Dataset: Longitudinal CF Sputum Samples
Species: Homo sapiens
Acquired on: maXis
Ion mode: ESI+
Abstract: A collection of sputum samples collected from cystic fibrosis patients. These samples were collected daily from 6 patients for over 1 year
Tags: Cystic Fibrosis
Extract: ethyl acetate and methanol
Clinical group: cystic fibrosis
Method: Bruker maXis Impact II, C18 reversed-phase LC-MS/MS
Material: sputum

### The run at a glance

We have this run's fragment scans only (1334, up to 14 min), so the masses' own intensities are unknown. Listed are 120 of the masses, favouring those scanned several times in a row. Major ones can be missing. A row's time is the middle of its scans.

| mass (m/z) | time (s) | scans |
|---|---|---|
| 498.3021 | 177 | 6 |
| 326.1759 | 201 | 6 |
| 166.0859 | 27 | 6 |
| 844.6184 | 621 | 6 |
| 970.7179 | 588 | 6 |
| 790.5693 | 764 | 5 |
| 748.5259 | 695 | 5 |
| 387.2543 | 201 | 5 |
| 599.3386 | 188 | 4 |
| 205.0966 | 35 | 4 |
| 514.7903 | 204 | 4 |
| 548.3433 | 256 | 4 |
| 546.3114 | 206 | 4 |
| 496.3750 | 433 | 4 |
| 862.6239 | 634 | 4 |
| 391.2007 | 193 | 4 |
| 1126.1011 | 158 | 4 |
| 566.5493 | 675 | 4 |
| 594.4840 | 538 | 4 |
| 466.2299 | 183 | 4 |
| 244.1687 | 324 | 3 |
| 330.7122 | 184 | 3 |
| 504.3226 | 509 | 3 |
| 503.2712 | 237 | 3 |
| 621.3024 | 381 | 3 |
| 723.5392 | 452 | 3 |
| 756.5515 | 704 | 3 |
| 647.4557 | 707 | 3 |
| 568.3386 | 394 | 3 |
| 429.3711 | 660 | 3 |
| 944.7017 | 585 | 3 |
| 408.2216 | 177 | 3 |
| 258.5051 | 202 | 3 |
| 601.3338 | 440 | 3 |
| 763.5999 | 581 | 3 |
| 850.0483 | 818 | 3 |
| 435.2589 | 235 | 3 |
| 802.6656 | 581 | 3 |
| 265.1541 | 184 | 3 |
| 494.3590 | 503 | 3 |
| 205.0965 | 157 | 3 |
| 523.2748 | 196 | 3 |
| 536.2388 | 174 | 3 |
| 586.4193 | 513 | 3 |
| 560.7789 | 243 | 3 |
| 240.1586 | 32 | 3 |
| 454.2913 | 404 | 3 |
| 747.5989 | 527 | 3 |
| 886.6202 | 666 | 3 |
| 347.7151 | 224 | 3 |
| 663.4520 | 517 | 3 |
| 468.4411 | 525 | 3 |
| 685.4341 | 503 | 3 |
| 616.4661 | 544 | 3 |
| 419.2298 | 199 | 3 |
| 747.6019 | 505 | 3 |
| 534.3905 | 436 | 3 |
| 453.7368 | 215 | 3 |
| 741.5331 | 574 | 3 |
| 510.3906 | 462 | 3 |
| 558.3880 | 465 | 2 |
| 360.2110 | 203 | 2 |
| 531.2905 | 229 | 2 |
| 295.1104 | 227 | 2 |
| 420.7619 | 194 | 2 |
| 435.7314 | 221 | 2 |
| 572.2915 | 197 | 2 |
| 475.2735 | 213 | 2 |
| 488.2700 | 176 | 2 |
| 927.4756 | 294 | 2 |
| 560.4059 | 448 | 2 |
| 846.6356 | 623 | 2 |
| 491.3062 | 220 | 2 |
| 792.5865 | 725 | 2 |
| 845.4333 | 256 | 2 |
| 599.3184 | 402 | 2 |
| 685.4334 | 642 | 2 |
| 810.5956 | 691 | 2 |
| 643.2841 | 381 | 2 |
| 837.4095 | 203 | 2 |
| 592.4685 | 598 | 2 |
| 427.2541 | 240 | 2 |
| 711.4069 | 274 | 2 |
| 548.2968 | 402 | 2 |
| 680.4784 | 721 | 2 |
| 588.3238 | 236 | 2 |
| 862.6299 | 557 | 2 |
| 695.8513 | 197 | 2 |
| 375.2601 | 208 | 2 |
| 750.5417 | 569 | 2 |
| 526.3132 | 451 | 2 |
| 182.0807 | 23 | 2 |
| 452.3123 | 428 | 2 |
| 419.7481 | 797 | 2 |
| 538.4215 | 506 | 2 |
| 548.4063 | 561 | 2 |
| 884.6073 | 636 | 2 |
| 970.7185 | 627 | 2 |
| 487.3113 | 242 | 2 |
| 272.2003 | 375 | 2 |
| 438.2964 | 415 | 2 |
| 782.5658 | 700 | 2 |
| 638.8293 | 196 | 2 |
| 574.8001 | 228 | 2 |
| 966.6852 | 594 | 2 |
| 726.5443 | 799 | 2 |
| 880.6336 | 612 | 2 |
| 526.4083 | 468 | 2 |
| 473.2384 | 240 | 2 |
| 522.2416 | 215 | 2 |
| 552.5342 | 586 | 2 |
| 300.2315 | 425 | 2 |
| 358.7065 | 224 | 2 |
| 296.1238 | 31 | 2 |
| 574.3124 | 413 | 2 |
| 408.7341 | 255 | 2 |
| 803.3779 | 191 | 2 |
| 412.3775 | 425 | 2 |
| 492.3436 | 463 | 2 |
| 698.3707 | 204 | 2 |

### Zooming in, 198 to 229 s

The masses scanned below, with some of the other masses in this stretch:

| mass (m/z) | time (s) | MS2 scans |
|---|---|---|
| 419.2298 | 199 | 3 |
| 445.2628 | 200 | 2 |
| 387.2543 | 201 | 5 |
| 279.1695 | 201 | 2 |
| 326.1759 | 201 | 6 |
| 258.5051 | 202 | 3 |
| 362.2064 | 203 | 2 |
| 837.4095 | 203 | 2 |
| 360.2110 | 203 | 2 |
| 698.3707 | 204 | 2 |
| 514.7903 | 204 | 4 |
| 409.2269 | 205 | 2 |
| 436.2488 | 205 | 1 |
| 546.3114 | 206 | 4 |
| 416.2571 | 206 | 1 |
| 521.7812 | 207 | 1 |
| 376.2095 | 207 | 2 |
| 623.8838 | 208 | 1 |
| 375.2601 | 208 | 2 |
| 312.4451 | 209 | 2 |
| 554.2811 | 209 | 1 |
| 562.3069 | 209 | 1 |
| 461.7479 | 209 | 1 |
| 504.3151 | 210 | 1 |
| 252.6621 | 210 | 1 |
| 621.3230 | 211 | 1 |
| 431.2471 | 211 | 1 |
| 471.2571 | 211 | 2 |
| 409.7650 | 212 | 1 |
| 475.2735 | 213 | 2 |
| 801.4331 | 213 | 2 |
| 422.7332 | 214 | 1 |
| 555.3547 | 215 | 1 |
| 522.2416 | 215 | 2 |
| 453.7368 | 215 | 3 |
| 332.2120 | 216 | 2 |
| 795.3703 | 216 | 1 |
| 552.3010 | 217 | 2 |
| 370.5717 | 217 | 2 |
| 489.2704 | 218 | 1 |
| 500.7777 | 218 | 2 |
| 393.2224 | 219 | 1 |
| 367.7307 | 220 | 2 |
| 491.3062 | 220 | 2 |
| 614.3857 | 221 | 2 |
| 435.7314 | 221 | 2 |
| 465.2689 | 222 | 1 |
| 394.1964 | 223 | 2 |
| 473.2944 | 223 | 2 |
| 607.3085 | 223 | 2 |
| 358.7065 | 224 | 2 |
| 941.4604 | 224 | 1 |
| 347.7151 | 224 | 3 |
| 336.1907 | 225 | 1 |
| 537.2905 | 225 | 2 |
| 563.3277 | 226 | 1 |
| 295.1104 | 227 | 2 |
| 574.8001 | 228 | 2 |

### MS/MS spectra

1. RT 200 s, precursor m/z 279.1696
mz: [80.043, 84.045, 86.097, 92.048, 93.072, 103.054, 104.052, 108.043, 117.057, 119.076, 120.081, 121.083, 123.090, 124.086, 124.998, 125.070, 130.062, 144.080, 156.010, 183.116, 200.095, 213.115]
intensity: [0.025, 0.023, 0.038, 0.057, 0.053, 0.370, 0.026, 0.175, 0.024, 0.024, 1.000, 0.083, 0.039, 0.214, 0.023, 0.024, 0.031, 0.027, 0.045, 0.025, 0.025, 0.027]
Likely formula C15H22N2O3 ([M+H]+, ion C15H23N2O3+). (p = 0.95).
Fragment ions: 92.048 C6H6N+; 103.054 C8H7+; 108.043 C6H6NO+; 120.081 C8H10N+

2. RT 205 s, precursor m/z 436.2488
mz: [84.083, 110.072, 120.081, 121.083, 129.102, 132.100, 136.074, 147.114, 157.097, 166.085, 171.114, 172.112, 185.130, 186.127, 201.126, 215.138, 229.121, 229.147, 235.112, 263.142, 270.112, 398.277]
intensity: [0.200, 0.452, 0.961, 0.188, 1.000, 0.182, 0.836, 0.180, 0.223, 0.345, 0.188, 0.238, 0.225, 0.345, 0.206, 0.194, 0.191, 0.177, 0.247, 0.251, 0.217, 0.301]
Small ions: 172.112 C12H14N+, 157.097 C7H13N2O2+, 129.102 C6H13N2O+, 120.081 C8H10N+.

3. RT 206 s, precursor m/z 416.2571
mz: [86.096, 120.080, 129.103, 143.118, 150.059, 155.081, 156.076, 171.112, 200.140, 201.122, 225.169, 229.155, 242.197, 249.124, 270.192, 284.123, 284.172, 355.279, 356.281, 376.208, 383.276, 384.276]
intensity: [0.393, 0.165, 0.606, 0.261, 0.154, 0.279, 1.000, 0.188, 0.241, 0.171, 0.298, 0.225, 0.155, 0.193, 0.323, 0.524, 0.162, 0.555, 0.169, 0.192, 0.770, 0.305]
Small ions: 155.081 C7H11N2O2+, 120.080 C8H10N+, 86.096 C5H12N+.

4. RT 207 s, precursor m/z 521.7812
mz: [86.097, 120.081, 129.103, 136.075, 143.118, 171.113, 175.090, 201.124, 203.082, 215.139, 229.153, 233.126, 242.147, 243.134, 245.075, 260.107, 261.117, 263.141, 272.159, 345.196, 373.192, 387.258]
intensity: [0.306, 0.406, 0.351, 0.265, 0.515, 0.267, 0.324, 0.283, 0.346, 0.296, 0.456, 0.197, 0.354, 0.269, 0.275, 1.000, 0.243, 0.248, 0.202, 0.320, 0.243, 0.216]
Small ions: 143.118 C7H15N2O+, 86.097 C5H12N+.

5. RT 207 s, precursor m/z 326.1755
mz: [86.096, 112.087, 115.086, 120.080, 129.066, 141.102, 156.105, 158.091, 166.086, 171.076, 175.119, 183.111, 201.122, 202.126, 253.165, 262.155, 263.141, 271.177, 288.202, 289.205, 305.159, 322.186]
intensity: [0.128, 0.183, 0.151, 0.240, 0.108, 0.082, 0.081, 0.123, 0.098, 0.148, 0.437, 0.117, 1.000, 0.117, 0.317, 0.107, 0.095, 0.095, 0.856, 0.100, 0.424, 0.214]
Small ions: 141.102 C7H13N2O+, 120.080 C8H10N+, 115.086 C5H11N2O+, 86.096 C5H12N+.

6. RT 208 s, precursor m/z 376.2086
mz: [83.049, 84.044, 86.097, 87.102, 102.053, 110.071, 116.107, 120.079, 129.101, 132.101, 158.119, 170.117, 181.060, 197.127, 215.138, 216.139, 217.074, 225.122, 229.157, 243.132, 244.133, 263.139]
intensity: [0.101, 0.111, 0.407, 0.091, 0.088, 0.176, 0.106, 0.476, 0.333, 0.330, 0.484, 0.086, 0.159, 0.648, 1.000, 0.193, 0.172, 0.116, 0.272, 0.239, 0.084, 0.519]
Small ions: 170.117 C9H16NO2+, 116.107 C6H14NO+, 110.071 C5H8N3+, 84.044 C4H6NO+.

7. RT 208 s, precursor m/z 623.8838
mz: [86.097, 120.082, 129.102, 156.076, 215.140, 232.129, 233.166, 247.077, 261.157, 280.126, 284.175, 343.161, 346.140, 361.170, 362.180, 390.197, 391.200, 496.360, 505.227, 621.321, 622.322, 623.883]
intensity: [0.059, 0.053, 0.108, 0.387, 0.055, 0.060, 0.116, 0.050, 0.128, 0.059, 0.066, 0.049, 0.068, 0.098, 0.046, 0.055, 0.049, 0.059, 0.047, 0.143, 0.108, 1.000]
Small ions: 156.076 C6H10N3O2+, 129.102 C6H13N2O+, 86.097 C5H12N+.

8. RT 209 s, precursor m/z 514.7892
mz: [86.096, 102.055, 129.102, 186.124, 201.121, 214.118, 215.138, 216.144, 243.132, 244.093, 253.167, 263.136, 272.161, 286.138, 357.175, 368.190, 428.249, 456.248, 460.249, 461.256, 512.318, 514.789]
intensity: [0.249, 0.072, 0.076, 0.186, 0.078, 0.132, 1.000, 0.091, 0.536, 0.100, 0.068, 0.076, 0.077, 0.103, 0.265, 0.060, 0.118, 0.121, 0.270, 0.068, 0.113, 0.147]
Small ions: 129.102 C6H13N2O+, 102.055 C4H8NO2+, 86.096 C5H12N+.

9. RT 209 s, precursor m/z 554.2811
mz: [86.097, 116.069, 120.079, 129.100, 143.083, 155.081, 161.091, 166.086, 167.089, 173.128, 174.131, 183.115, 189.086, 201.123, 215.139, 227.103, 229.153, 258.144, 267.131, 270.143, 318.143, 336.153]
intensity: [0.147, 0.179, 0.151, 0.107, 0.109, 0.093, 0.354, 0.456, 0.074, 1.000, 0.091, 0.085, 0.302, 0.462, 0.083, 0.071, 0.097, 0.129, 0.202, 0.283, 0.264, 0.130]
Likely formula C25H39N5O9 ([M+H]+, ion C25H40N5O9+). (p = 0.85).
Chance of each structure for C25H39N5O9 [M+H]+: 7% CC(C)CC(NC(=O)C(N)CO)C(=O)NC(CO)C(=O)NC(C(=O)NC(Cc1ccccc1)C(=O)O)C(C)O (in silico); 4% CCC(C)C(NC(=O)C(N)CO)C(=O)NC(CO)C(=O)NC(C(=O)NC(Cc1ccccc1)C(=O)O)C(C)O (in silico); 89% other
Fragment ions: 86.097 C5H12N+; 155.081 C7H11N2O2+; 161.091 C6H13N2O3+; 166.086 C9H12NO2+; 173.128 C8H17N2O2+; 189.086 C7H13N2O4+; 201.123 C9H17N2O3+; 215.139 C10H19N2O3+; 227.103 C10H15N2O4+; 229.153 C11H21N2O3+; 258.144 C11H20N3O4+; 318.143 C16H20N3O4+

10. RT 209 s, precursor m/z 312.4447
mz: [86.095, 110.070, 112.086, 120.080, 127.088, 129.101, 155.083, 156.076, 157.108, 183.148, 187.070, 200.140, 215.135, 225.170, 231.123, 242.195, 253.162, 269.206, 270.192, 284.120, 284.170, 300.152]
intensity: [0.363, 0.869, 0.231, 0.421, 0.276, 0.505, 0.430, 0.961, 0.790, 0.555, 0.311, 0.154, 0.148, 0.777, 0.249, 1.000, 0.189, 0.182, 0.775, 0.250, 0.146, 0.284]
Small ions: 112.086 C5H10N3+, 110.070 C5H8N3+.

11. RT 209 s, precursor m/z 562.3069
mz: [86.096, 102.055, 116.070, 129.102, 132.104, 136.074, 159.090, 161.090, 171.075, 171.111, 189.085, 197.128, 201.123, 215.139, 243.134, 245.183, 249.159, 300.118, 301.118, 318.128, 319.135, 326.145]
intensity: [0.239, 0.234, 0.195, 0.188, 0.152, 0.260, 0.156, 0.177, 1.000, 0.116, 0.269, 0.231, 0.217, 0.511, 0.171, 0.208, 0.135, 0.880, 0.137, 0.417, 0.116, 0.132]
Best ion formula, uncertain: C24H44N5O10+. (p = 0.72).
Fragment ions: 86.096 C5H12N+; 102.055 C4H8NO2+; 116.070 C5H10NO2+; 129.102 C6H13N2O+; 136.074 C6H8N4+•; 171.075 C7H11N2O3+; 197.128 C10H17N2O2+; 201.123 C9H17N2O3+; 215.139 C10H19N2O3+; 243.134 C11H19N2O4+; 249.159 C14H21N2O2+; 300.118 C12H18N3O6+; 301.118 C16H17N2O4+; 318.128 C12H20N3O7+; 319.135 C9H23N2O10+; 326.145 C13H20N5O5+

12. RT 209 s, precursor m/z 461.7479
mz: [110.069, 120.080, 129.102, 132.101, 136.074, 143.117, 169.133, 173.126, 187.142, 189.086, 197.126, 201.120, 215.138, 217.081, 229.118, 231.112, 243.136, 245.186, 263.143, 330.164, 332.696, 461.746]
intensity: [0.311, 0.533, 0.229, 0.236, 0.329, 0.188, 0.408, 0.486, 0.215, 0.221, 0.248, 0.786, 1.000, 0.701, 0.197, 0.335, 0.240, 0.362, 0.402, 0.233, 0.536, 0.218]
Small ions: 129.102 C6H13N2O+, 120.080 C8H10N+.

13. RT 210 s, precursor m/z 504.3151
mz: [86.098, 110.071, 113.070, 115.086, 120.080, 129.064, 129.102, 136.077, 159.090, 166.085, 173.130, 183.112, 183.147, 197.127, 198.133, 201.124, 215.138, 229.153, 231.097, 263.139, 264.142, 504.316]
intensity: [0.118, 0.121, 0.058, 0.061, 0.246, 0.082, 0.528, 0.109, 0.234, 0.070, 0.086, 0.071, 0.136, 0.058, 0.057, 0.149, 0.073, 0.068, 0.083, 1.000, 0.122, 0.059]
Small ions: 129.102 C6H13N2O+, 115.086 C5H11N2O+, 113.070 C5H9N2O+, 110.071 C5H8N3+.

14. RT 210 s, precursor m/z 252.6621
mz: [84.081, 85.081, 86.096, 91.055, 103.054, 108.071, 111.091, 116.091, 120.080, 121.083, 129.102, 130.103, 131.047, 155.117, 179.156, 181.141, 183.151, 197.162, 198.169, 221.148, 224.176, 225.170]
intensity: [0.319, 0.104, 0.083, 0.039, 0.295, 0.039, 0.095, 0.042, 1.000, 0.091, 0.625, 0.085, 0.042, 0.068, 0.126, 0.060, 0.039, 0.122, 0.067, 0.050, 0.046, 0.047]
Not annotated.

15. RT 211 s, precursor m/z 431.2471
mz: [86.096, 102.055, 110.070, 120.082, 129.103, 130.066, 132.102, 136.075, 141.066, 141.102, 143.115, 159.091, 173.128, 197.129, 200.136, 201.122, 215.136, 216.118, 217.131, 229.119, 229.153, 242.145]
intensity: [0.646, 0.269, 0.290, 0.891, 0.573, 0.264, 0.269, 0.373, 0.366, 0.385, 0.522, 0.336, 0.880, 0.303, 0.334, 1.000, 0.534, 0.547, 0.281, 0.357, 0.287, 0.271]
Small ions: 173.128 C8H17N2O2+, 141.102 C7H13N2O+, 141.066 C6H9N2O2+, 136.075 C8H10NO+, 102.055 C4H8NO2+.

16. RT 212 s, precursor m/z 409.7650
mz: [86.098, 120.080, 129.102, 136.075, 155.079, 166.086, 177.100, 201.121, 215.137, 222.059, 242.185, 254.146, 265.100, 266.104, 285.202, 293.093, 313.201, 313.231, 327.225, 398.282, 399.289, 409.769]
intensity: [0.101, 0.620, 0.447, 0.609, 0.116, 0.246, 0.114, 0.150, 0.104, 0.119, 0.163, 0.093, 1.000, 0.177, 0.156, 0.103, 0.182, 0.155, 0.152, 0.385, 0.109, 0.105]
Small ions: 166.086 C9H12NO2+, 129.102 C6H13N2O+.

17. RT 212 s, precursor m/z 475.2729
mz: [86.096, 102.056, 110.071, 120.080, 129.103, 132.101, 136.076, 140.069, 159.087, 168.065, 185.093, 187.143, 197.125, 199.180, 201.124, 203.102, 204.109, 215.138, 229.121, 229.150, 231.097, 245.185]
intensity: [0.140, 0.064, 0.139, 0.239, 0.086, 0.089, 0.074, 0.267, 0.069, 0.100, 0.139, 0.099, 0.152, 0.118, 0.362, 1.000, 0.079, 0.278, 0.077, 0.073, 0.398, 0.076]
Best ion formula, uncertain: C21H39N4O8+. A better scan would help confirm this. (p = 0.67).
Fragment ions: 86.096 C5H12N+; 102.056 C4H8NO2+; 110.071 C5H8N3+; 120.080 C8H10N+; 129.103 C6H13N2O+; 132.101 C6H14NO2+; 136.076 C8H10NO+; 140.069 C5H8N4O+•; 159.087 C5H11N4O2+; 168.065 C8H10NO3+; 187.143 C9H19N2O2+; 199.180 C11H23N2O+; 201.124 C9H17N2O3+; 203.102 C8H15N2O4+; 215.138 C10H19N2O3+; 229.121 C15H17O2+; 231.097 C9H15N2O5+; 245.185 C12H25N2O3+

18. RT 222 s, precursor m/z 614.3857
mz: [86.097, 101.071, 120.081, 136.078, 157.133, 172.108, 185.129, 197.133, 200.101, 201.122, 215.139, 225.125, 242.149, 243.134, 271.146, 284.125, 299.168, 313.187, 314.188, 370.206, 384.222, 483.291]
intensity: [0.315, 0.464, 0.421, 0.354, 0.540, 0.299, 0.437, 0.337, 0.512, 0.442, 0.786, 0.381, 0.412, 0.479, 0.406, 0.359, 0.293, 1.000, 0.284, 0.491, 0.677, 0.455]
Tentatively CCC(C)C(NC(=O)C(NC(=O)C(C)NC(=O)C(C)N)C(C)C)C(=O)NC(CCC(N)=O)C(=O)NC(CC(C)C)C(=O)O or a related isomer (C28H51N7O8, [M+H]+). (p = 0.50). Class: Carboxylic acids and derivatives.
Fragment ions: 86.097 C5H12N+; 101.071 C4H9N2O+; 120.081 C8H10N+; 157.133 C8H17N2O+; 172.108 C7H14N3O2+; 185.129 C9H17N2O2+; 197.133 C15H17+; 200.101 C6H12N6O2+•; 215.139 C10H19N2O3+; 225.125 C14H15N3+•; 242.149 C11H20N3O3+; 284.125 C13H14N7O+; 313.187 C14H25N4O4+; 384.222 C17H30N5O5+; 483.291 C22H39N6O6+

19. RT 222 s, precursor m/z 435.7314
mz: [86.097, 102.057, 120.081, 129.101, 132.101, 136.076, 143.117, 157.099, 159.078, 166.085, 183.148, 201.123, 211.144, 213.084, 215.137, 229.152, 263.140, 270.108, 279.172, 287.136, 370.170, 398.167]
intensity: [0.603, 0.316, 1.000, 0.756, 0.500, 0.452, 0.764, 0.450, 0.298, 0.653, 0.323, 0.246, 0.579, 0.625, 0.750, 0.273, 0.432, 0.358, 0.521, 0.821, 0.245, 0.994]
Small ions: 120.081 C8H10N+, 86.097 C5H12N+.

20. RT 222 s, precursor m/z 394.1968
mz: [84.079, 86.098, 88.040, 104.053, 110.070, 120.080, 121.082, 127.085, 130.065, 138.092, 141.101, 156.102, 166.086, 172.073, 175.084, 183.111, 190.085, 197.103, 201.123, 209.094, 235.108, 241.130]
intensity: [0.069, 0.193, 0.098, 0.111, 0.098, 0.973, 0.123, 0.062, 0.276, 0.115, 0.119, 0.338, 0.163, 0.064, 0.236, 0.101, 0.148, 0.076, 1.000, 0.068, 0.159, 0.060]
Tentatively Leu-Phe-Asp, CC(C)CC(N)C(=O)NC(Cc1ccccc1)C(=O)NC(CC(=O)O)C(=O)O or a related isomer (C19H27N3O6, [M+H]+). (p = 0.52).
Fragment ions: 110.070 C5H8N3+; 120.080 C8H10N+; 130.065 C9H8N+; 156.102 C8H14NO2+; 166.086 C9H12NO2+; 201.123 C9H17N2O3+

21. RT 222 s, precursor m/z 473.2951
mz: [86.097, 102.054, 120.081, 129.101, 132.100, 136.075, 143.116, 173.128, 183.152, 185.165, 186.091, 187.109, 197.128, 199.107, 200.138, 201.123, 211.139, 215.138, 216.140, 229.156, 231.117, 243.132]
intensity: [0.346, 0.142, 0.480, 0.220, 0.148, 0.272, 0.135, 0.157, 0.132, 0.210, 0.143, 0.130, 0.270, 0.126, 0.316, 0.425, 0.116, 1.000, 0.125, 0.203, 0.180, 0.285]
Likely formula C22H40N4O7 ([M+H]+, ion C22H41N4O7+). A better scan would help confirm this. (p = 0.86).
Fragment ions: 86.097 C5H12N+; 102.054 C4H8NO2+; 120.081 C8H10N+; 129.101 C6H13N2O+; 136.075 C8H10NO+; 173.128 C8H17N2O2+; 185.165 C10H21N2O+; 186.091 C12H12NO+; 197.128 C10H17N2O2+; 199.107 C9H15N2O3+; 200.138 C9H18N3O2+; 201.123 C9H17N2O3+; 211.139 C6H19N4O4+; 215.138 C10H19N2O3+; 231.117 C18H15+

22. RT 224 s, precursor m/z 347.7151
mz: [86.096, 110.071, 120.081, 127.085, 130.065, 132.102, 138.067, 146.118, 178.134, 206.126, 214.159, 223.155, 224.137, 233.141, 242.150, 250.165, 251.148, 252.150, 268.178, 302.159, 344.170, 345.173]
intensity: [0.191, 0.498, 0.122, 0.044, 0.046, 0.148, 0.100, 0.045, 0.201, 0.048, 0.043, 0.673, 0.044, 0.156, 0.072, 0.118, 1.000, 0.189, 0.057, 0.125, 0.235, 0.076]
Small ions: 132.102 C6H14NO2+, 120.081 C8H10N+, 110.071 C5H8N3+, 86.096 C5H12N+.

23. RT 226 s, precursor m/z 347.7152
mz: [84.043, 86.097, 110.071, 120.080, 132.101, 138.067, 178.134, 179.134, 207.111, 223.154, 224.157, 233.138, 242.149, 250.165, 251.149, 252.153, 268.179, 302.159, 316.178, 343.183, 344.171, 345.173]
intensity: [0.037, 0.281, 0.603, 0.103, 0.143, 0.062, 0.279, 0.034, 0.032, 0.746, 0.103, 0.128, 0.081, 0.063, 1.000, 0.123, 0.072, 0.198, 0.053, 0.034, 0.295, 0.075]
Small ions: 120.080 C8H10N+, 110.071 C5H8N3+, 86.097 C5H12N+.

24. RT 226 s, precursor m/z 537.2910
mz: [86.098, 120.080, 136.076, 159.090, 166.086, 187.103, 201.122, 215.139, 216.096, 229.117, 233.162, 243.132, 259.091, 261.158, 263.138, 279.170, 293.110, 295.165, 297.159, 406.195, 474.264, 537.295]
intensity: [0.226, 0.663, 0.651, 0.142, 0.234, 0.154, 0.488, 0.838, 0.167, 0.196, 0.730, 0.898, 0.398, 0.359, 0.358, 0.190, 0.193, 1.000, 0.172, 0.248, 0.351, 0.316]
Likely formula C26H40N4O8 ([M+H]+, ion C26H41N4O8+). (p = 0.90). Class: Polypeptides.
Fragment ions: 120.080 C8H10N+; 136.076 C8H10NO+; 166.086 C9H12NO2+; 201.122 C9H17N2O3+; 215.139 C10H19N2O3+; 229.117 C10H17N2O4+; 259.091 C10H15N2O6+; 261.158 C15H21N2O2+; 263.138 C14H19N2O3+; 279.170 C15H23N2O3+; 295.165 C15H23N2O4+; 297.159 C18H21N2O2+; 406.195 C20H28N3O6+; 537.295 precursor

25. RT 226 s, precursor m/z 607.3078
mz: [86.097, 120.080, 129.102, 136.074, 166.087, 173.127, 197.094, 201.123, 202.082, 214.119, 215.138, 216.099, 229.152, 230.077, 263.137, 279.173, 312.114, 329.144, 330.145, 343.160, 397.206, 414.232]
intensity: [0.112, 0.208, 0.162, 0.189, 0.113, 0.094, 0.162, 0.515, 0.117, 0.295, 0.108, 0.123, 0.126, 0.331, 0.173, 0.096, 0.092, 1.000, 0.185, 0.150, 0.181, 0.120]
Likely formula C28H42N6O9 ([M+H]+, ion C28H43N6O9+). (p = 0.96).
Fragment ions: 86.097 C5H12N+; 120.080 C8H10N+; 129.102 C6H13N2O+; 136.074 C6H8N4+•; 166.087 C9H12NO2+; 197.094 C12H11N3+•; 201.123 C9H17N2O3+; 202.082 C7H12N3O4+; 214.119 C9H16N3O3+; 215.138 C10H19N2O3+; 230.077 C8H12N3O5+; 329.144 C13H21N4O6+; 330.145 C17H20N3O4+; 343.160 C14H23N4O6+; 397.206 C18H29N4O6+

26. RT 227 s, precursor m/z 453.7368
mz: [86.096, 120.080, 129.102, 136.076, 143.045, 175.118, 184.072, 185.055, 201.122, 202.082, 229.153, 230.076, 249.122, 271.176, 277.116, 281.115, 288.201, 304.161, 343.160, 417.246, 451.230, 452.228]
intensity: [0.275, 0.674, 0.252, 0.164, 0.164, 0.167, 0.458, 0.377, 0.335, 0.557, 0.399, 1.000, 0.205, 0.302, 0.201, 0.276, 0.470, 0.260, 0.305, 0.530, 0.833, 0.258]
Small ions: 143.045 C5H7N2O3+, 136.076 C8H10NO+, 129.102 C6H13N2O+, 86.096 C5H12N+.

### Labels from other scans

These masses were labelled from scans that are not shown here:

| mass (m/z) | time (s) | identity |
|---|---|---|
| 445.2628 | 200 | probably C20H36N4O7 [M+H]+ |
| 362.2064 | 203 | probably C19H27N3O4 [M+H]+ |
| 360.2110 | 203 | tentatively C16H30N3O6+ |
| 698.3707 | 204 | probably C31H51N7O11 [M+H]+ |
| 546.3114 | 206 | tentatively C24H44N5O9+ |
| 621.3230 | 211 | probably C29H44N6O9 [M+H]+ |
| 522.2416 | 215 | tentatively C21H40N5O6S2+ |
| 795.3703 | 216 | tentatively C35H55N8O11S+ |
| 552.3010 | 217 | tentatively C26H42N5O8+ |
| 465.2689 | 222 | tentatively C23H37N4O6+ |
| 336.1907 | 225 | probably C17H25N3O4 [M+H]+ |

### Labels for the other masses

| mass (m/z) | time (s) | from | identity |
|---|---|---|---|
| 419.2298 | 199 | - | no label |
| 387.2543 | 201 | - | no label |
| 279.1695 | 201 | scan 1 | probably C15H22N2O3 [M+H]+ |
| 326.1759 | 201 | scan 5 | no label |
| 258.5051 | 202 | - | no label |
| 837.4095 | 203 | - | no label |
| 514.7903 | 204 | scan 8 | no label |
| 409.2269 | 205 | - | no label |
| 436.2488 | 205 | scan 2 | no label |
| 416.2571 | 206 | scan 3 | no label |
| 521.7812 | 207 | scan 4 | no label |
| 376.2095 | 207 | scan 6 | no label |
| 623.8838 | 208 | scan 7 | no label |
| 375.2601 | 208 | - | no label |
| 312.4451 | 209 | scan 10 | no label |
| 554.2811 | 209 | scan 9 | probably C25H39N5O9 [M+H]+ |
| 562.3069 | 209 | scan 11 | tentatively C24H44N5O10+ |
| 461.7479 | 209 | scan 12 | no label |
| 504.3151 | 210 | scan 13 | no label |
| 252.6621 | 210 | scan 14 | no label |
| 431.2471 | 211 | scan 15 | no label |
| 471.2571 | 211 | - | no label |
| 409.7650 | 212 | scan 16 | no label |
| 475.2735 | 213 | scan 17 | tentatively C21H39N4O8+ |
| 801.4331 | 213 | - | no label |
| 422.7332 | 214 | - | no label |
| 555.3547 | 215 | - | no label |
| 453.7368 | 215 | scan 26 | no label |
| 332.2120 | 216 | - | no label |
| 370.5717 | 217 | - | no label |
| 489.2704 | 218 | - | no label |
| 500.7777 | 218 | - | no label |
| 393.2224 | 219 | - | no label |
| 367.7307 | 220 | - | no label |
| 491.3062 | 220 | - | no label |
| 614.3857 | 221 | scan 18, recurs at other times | tentatively CCC(C)C(NC(=O)C(NC(=O)C(C)NC(=O)C(C)N)C(C)C)C(=O)NC(CCC(N)=O)C(=O)NC(CC(C)C)C(=O)O or an isomer, C28H51N7O8 [M+H]+ (perhaps background, or a peak's tail) |
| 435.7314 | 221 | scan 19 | no label |
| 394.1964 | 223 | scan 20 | tentatively Leu-Phe-Asp or an isomer, C19H27N3O6 [M+H]+ |
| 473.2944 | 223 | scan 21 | probably C22H40N4O7 [M+H]+ |
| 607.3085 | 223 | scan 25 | probably C28H42N6O9 [M+H]+ |
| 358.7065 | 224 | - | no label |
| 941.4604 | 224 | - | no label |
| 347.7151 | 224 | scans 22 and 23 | no label |
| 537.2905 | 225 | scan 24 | probably C26H40N4O8 [M+H]+ |
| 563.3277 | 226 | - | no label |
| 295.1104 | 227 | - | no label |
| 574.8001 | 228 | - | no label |